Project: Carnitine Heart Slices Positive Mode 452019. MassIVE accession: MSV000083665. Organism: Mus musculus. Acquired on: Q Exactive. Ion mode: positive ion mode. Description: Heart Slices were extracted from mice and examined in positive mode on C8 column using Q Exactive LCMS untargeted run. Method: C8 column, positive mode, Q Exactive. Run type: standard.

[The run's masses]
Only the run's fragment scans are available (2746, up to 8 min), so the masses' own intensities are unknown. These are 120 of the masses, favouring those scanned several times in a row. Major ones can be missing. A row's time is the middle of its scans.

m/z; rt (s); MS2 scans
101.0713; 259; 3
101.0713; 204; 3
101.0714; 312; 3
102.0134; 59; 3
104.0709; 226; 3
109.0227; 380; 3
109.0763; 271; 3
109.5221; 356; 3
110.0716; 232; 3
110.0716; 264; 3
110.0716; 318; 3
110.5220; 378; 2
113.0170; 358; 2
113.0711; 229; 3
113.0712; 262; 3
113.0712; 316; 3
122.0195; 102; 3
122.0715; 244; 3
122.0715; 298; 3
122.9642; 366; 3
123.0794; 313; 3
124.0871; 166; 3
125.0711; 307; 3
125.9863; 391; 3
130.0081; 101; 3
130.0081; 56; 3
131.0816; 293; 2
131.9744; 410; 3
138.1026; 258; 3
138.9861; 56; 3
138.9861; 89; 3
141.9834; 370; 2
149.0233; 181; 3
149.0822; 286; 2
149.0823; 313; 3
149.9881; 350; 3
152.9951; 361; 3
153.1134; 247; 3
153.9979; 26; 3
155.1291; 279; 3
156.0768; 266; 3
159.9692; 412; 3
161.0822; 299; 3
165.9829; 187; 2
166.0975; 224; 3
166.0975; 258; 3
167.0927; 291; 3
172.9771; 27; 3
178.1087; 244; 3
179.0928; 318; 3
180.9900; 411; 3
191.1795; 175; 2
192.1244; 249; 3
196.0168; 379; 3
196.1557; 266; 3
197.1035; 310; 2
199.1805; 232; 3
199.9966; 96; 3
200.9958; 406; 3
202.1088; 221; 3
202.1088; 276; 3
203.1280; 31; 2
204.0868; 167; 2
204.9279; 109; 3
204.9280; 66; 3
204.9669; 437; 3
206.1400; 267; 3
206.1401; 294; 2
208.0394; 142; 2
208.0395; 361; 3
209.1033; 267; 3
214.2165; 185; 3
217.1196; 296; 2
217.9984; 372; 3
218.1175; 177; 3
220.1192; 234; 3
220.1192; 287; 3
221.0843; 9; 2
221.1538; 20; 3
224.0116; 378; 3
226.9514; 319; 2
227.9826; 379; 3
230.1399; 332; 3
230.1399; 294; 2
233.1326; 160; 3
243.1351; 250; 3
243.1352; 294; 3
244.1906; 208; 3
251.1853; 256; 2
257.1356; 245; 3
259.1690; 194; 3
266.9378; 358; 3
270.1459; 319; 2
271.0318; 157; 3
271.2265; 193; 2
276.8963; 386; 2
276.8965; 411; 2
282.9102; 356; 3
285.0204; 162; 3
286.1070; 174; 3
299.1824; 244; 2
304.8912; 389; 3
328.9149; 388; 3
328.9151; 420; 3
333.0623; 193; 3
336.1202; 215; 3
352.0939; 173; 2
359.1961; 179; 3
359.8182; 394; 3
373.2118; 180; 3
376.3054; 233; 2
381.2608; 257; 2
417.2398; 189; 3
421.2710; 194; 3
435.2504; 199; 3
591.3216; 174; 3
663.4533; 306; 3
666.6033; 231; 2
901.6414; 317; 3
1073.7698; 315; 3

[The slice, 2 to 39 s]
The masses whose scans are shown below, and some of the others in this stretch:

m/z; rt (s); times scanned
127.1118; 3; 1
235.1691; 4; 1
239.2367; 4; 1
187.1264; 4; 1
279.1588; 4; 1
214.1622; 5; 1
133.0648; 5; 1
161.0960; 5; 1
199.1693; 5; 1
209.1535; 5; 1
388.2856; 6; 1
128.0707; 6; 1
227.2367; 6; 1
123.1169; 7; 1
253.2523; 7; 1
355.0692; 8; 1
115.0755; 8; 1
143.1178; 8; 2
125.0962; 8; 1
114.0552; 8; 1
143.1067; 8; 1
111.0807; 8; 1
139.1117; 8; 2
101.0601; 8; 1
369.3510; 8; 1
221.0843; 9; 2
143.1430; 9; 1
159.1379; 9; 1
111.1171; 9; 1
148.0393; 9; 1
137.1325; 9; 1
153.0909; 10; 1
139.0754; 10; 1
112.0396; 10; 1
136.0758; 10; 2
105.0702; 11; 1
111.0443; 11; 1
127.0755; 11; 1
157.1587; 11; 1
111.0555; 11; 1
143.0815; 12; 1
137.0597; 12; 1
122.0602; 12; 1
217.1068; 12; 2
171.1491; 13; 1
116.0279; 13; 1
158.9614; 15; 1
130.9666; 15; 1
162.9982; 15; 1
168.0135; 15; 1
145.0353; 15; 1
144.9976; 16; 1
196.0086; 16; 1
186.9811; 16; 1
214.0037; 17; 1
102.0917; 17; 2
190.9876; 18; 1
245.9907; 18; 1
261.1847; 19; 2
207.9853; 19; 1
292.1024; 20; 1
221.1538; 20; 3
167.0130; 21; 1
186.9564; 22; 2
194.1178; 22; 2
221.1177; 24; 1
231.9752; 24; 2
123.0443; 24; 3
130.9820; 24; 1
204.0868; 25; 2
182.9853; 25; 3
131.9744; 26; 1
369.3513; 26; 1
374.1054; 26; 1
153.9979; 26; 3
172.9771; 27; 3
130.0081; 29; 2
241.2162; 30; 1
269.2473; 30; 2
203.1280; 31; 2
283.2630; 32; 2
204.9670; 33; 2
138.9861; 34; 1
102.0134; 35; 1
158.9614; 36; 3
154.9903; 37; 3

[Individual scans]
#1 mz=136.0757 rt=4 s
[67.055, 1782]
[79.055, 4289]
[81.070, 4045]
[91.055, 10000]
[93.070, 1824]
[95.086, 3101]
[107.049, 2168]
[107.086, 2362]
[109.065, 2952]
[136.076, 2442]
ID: Composition C8H10NO+; not identified further. A better scan would help confirm this. Estimated probability 0.94.
Fragment ions: 67.055 C5H7+ loss of C3H3NO; 79.055 C6H7+ loss of C2H3NO; 81.070 C6H9+ loss of C2HNO; 91.055 C7H7+ loss of CH3NO; 93.070 C7H9+ loss of HNCO; 107.049 C7H7O+ loss of CH3N; 109.065 C7H9O+ loss of HCN; 136.076 C8H10NO+ precursor

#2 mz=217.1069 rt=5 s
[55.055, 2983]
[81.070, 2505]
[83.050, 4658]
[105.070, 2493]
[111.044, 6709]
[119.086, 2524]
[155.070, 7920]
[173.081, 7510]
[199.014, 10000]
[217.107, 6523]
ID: Composition C10H17O5+; not identified further. Estimated probability 0.93.
Fragment ions: 55.055 C4H7+; 81.070 C6H9+; 83.050 C5H7O+; 105.070 C8H9+; 111.044 C6H7O2+; 119.086 C9H11+; 155.070 C8H11O3+ loss of C2H6O2; 173.081 C8H13O4+ loss of C2H4O; 217.107 C10H17O5+ precursor

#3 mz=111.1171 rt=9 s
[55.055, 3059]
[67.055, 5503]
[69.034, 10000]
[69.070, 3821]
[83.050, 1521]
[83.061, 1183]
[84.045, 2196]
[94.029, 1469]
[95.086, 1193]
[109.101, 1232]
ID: Composition C8H15+; not identified further.

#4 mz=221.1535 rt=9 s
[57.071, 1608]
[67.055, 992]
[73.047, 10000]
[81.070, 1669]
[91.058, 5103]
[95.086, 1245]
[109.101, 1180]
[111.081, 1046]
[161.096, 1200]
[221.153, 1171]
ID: Composition C14H21O2+; not identified further. Much of the strong signal is not assigned to this ion.

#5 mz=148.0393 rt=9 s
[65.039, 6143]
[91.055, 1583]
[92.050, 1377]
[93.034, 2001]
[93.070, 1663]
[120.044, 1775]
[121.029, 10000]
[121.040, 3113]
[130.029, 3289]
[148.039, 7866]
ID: Ion C8H6NO2+, likely [M+H]+ of C8H5NO2; structure open. Estimated probability 0.70.
Structure candidates for C8H5NO2 [M+H]+, most likely first: 2-hydroxybenzoyl cyanide, N#CC(=O)c1ccccc1O: 7%; Phthalimide, O=C1N=C(O)c2ccccc21: 6%; something else: 87%
Fragment ions: 65.039 C5H5+ loss of C3HNO2; 92.050 C6H6N+ loss of C2O2; 93.034 C6H5O+ loss of C2HNO; 120.044 C7H6NO+ loss of CO; 121.029 C7H5O2+ loss of HCN; 148.039 C8H6NO2+ precursor

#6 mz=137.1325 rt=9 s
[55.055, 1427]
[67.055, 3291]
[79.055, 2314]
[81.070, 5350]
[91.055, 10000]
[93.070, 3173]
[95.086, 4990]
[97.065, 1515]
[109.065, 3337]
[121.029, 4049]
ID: Composition C10H17+; not identified further.

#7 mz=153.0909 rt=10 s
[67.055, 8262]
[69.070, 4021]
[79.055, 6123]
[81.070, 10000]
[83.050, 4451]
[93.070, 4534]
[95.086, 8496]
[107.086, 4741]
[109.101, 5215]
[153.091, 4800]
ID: Losses from the precursor: CO2 to 109.101, CH2O2 to 107.086, C2H4O2 to 93.070. Fragments with one fitting formula: 109.101 C8H13+, 107.086 C8H11+, 95.086 C7H11+, 93.070 C7H9+, 83.050 C5H7O+, 81.070 C6H9+, 79.055 C6H7+.

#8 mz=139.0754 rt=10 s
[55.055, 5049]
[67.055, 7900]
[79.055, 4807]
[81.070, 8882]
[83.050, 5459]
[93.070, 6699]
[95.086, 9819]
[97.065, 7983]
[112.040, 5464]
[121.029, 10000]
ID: Losses from the precursor: C2H2O to 97.065, CO2 to 95.086, CH2O2 to 93.070, C2H4O2 to 79.055. Fragments with one fitting formula: 97.065 C6H9O+, 95.086 C7H11+, 93.070 C7H9+, 83.050 C5H7O+, 81.070 C6H9+, 79.055 C6H7+.

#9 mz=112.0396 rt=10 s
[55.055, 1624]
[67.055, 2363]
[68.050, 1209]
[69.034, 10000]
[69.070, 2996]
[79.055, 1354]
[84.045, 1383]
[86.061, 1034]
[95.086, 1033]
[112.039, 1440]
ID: Tentative composition C5H6NO2+. Estimated probability 0.77.
Fragment ions: 68.050 C4H6N+ loss of CO2; 69.034 C4H5O+ loss of HNCO; 84.045 C4H6NO+ loss of CO; 112.039 C5H6NO2+ precursor

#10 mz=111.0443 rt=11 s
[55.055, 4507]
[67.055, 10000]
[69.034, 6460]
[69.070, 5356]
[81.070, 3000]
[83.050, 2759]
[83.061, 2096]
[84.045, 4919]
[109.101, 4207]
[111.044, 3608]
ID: Losses from the precursor: CO to 83.050, C2H2O to 69.034, CO2 to 67.055. Fragments with one fitting formula: 83.050 C5H7O+.

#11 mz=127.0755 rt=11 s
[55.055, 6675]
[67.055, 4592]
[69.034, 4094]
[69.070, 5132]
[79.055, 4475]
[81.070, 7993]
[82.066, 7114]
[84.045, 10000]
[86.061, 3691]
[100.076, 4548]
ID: Losses from the precursor: CH2O2 to 81.070, C2H4O2 to 67.055. Fragments with one fitting formula: 86.061 C4H8NO+, 84.045 C4H6NO+, 82.066 C5H8N+, 81.070 C6H9+, 79.055 C6H7+, 69.034 C4H5O+, 67.055 C5H7+.

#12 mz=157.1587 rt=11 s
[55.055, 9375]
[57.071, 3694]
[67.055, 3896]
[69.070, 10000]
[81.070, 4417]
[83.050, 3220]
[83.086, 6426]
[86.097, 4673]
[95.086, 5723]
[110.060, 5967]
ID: Fragments with one fitting formula: 86.097 C5H12N+, 83.086 C6H11+.

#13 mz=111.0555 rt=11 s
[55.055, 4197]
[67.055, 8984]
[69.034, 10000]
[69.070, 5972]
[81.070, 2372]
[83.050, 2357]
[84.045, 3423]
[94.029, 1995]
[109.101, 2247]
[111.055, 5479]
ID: Ion C5H7N2O+, likely [M+H]+ of C5H6N2O; structure open.

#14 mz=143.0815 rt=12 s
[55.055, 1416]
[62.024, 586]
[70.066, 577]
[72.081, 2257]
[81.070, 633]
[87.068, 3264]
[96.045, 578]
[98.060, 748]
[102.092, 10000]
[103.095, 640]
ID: Composition C6H11N2O2+; not identified further. Much of the strong signal is not assigned to this ion.

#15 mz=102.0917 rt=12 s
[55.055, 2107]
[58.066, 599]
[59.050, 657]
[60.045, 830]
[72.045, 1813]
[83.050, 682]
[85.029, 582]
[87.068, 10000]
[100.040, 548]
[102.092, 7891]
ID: Tentative composition C5H12NO+. Estimated probability 0.80.
Fragment ions: 55.055 C4H7+ loss of CH5NO; 58.066 C3H8N+ loss of C2H4O; 59.050 C3H7O+ loss of C2H5N; 60.045 C2H6NO+ loss of C3H6; 72.045 C3H6NO+ loss of C2H6; 102.092 C5H12NO+ precursor

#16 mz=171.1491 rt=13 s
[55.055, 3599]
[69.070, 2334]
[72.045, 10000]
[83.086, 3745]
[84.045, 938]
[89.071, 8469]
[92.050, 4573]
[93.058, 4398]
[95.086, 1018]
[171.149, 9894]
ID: Ion C9H19N2O+, likely [M+H]+ of C9H18N2O; structure open. Estimated probability 0.81.
Structure candidates for C9H18N2O [M+H]+, most likely first: 3-Cyclohexyl-1,1-dimethylurea, CN(C)C(=O)NC1CCCCC1: 16%; something else: 84%
Fragment ions: 55.055 C4H7+; 69.070 C5H9+; 72.045 C3H6NO+ loss of C6H13N; 83.086 C6H11+ loss of C3H8N2O; 84.045 C4H6NO+ loss of C5H13N; 89.071 C3H9N2O+ loss of C6H10; 92.050 C6H6N+; 93.058 C6H7N+•; 95.086 C7H11+ loss of C2H8N2O; 171.149 C9H19N2O+ precursor

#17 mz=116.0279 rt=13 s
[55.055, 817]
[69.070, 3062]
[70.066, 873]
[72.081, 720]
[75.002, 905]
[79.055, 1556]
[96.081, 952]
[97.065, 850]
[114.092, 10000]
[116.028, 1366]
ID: Unknown.

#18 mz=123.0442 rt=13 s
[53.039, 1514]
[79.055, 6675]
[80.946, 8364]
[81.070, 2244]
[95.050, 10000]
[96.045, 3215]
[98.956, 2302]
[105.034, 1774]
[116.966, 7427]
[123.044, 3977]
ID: Ion C7H7O2+, likely [M+H]+ of C7H6O2; structure open.

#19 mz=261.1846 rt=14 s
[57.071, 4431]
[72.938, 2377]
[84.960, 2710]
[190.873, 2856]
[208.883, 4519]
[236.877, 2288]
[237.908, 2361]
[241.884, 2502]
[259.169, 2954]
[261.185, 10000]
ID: Tentative composition C17H25O2+. Much of the strong signal is not assigned to this ion.

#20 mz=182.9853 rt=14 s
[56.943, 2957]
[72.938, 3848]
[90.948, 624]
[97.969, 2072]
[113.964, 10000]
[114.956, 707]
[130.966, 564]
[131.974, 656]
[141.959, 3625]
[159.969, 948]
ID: Reads as inorganic or metal-containing ion. Estimated probability 0.80.

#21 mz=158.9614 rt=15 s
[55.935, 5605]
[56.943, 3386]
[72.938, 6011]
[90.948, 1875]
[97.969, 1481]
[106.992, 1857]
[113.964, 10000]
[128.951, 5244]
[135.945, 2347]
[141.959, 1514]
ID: Reads as salt cluster ion. Estimated probability 0.80.

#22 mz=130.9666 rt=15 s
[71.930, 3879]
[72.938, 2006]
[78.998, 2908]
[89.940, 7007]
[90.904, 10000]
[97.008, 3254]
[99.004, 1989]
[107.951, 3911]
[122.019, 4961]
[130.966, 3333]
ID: Likely iron adduct ion: FeC2H5NO2+. Estimated probability 0.97.

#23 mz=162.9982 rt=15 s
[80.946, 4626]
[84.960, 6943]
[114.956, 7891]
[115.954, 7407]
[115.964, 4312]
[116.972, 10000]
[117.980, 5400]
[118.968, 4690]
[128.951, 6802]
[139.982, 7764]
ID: Reads as inorganic or metal-containing ion. Estimated probability 0.80.

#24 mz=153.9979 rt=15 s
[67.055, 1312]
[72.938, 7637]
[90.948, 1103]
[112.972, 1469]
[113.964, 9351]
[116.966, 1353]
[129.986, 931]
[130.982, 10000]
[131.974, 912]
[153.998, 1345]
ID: Reads as inorganic or metal-containing ion. A better scan would help confirm this. Estimated probability 0.78.

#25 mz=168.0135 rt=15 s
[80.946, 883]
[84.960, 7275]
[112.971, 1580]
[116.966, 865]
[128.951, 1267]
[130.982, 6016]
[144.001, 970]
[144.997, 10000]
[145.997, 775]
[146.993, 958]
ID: Reads as inorganic or metal-containing ion. Estimated probability 0.80.

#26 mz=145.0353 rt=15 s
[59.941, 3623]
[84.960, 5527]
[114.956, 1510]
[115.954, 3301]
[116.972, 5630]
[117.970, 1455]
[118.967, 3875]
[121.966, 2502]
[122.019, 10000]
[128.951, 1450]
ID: Unassigned.

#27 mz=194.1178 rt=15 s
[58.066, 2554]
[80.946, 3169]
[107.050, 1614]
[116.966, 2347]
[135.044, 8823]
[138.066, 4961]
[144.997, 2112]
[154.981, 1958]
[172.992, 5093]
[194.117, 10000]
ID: Tentative composition C11H16NO2+.

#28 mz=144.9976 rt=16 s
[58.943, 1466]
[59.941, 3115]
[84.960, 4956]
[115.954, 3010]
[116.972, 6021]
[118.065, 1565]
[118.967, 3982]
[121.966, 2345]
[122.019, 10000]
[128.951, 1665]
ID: Reads as inorganic or metal-containing ion. Estimated probability 0.80.

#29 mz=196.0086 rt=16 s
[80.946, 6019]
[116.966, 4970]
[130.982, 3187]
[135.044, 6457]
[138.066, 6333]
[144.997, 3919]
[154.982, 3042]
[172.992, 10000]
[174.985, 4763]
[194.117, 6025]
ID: Unknown.

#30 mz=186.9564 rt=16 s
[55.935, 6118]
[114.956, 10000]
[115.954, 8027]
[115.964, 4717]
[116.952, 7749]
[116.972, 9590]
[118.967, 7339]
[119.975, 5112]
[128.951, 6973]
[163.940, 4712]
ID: Reads as inorganic or metal-containing ion. Estimated probability 0.80.

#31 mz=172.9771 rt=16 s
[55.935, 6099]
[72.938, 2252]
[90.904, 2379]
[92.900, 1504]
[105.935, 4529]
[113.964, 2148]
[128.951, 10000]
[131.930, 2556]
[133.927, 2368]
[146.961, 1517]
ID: Reads as inorganic or metal-containing ion. Estimated probability 0.80.

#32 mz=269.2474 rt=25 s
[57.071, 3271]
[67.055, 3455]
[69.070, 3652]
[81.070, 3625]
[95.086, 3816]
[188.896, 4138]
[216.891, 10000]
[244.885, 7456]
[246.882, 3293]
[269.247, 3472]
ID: Composition C17H33O2+; not identified further.

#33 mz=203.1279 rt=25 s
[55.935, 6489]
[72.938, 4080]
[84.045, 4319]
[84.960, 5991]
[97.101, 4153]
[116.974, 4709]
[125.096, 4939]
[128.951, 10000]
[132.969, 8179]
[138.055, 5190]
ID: Tentative composition C10H19O4+. The call may need more than this one scan. Much of the strong signal is not assigned to this ion.

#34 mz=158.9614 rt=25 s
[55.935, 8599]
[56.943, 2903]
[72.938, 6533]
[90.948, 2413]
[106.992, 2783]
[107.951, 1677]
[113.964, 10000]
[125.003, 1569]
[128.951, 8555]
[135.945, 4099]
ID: Reads as salt cluster ion. Estimated probability 0.80.

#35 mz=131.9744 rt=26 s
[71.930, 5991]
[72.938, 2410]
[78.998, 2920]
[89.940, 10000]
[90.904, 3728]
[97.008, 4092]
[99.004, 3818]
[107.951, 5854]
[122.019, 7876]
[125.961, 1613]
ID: Not annotated.

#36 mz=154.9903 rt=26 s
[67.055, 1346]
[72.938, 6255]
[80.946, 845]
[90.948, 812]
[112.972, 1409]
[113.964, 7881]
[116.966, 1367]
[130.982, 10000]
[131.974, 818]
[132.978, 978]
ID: Reads as inorganic or metal-containing ion. A better scan would help confirm this. Estimated probability 0.78.

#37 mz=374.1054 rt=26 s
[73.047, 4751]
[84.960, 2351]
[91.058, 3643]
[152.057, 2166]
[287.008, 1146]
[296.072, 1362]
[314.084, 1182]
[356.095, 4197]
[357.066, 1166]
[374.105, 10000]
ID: Tentative composition C13H21NNaO10+.

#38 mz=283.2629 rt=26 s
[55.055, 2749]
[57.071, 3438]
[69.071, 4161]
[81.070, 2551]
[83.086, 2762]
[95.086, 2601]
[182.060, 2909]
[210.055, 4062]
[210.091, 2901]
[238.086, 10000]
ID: Composition C18H35O2+; not identified further. Estimated probability 1.00.
Fragment ions: 55.055 C4H7+; 57.071 C4H9+; 69.071 C5H9+; 81.070 C6H9+; 83.086 C6H11+; 95.086 C7H11+

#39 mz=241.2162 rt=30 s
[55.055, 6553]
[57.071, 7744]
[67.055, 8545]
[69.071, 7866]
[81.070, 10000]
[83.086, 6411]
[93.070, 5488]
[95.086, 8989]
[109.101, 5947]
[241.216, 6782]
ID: Tentatively the lipid FA 15:1 (C15H28O2, [M+H]+). Estimated probability 0.58.
Fragment ions: 55.055 C4H7+; 57.071 C4H9+; 67.055 C5H7+; 69.071 C5H9+; 81.070 C6H9+; 83.086 C6H11+; 93.070 C7H9+; 95.086 C7H11+; 109.101 C8H13+; 241.216 C15H29O2+ precursor

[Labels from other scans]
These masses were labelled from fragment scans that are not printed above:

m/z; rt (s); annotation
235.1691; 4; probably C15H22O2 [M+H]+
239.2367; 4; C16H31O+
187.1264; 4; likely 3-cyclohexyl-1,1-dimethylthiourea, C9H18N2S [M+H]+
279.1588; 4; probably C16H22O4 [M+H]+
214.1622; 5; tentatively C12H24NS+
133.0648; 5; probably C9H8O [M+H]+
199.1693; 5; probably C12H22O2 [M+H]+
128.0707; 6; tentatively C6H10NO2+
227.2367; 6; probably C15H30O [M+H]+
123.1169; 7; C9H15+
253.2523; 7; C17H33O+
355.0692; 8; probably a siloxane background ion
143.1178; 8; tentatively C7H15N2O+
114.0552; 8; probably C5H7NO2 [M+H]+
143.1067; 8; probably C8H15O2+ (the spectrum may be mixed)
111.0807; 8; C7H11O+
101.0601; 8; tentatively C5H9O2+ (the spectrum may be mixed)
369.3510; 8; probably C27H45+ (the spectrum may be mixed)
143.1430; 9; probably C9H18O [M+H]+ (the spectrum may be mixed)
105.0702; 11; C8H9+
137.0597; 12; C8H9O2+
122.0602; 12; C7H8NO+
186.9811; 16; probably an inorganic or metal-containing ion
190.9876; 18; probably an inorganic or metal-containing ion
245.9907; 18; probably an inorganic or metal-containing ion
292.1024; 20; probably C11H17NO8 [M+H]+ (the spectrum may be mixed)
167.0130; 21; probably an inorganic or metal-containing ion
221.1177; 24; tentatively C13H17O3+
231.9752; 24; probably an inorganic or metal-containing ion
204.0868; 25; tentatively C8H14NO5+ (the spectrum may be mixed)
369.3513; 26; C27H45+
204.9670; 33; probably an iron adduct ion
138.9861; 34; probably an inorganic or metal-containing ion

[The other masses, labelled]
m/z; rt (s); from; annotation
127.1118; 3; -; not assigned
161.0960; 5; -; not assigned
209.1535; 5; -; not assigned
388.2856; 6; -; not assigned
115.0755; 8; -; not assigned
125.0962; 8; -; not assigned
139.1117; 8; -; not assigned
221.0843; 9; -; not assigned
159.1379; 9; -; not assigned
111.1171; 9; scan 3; probably C8H15+
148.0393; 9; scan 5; probably C8H5NO2 [M+H]+
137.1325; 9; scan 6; probably C10H17+
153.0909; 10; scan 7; not assigned
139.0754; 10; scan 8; not assigned
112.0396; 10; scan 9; tentatively C5H6NO2+
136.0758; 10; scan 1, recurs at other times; probably C8H10NO+ (perhaps background, or a peak's tail)
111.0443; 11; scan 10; not assigned
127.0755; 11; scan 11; not assigned
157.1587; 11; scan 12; not assigned
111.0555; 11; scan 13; probably C5H6N2O [M+H]+
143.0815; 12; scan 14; probably C6H11N2O2+ (the spectrum may be mixed)
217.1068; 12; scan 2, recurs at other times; C10H17O5+ (perhaps background, or a peak's tail)
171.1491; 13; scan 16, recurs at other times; probably C9H18N2O [M+H]+ (perhaps background, or a peak's tail)
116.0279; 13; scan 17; not assigned
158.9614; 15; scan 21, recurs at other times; probably a salt cluster ion (perhaps background, or a peak's tail)
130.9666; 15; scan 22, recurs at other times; probably an iron adduct ion (perhaps background, or a peak's tail)
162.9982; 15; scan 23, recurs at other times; probably an inorganic or metal-containing ion (perhaps background, or a peak's tail)
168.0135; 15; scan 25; probably an inorganic or metal-containing ion
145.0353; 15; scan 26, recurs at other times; not assigned (perhaps background, or a peak's tail)
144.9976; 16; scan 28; probably an inorganic or metal-containing ion
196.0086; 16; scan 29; not assigned
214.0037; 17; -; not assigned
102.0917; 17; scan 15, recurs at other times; tentatively C5H12NO+ (perhaps background, or a peak's tail)
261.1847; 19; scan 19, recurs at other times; tentatively C17H25O2+ (the spectrum may be mixed) (perhaps background, or a peak's tail)
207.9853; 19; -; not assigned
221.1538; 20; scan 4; probably C14H21O2+ (the spectrum may be mixed)
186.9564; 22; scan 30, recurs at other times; probably an inorganic or metal-containing ion (perhaps background, or a peak's tail)
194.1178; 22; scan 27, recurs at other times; tentatively C11H16NO2+ (perhaps background, or a peak's tail)
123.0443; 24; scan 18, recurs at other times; probably C7H6O2 [M+H]+ (perhaps background, or a peak's tail)
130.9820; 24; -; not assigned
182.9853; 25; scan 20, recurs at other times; probably an inorganic or metal-containing ion (perhaps background, or a peak's tail)
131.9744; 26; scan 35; not assigned
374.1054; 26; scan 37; tentatively C13H21NNaO10+
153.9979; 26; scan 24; probably an inorganic or metal-containing ion
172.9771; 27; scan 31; probably an inorganic or metal-containing ion
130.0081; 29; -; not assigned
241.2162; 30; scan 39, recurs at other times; tentatively FA 15:1, C15H28O2 [M+H]+ (perhaps background, or a peak's tail)
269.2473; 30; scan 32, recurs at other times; probably C17H33O2+ (perhaps background, or a peak's tail)
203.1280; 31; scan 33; tentatively C10H19O4+ (the spectrum may be mixed)
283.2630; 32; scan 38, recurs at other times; C18H35O2+ (perhaps background, or a peak's tail)
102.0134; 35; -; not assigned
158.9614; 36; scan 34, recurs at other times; probably a salt cluster ion (perhaps background, or a peak's tail)
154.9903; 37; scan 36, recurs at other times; probably an inorganic or metal-containing ion (perhaps background, or a peak's tail)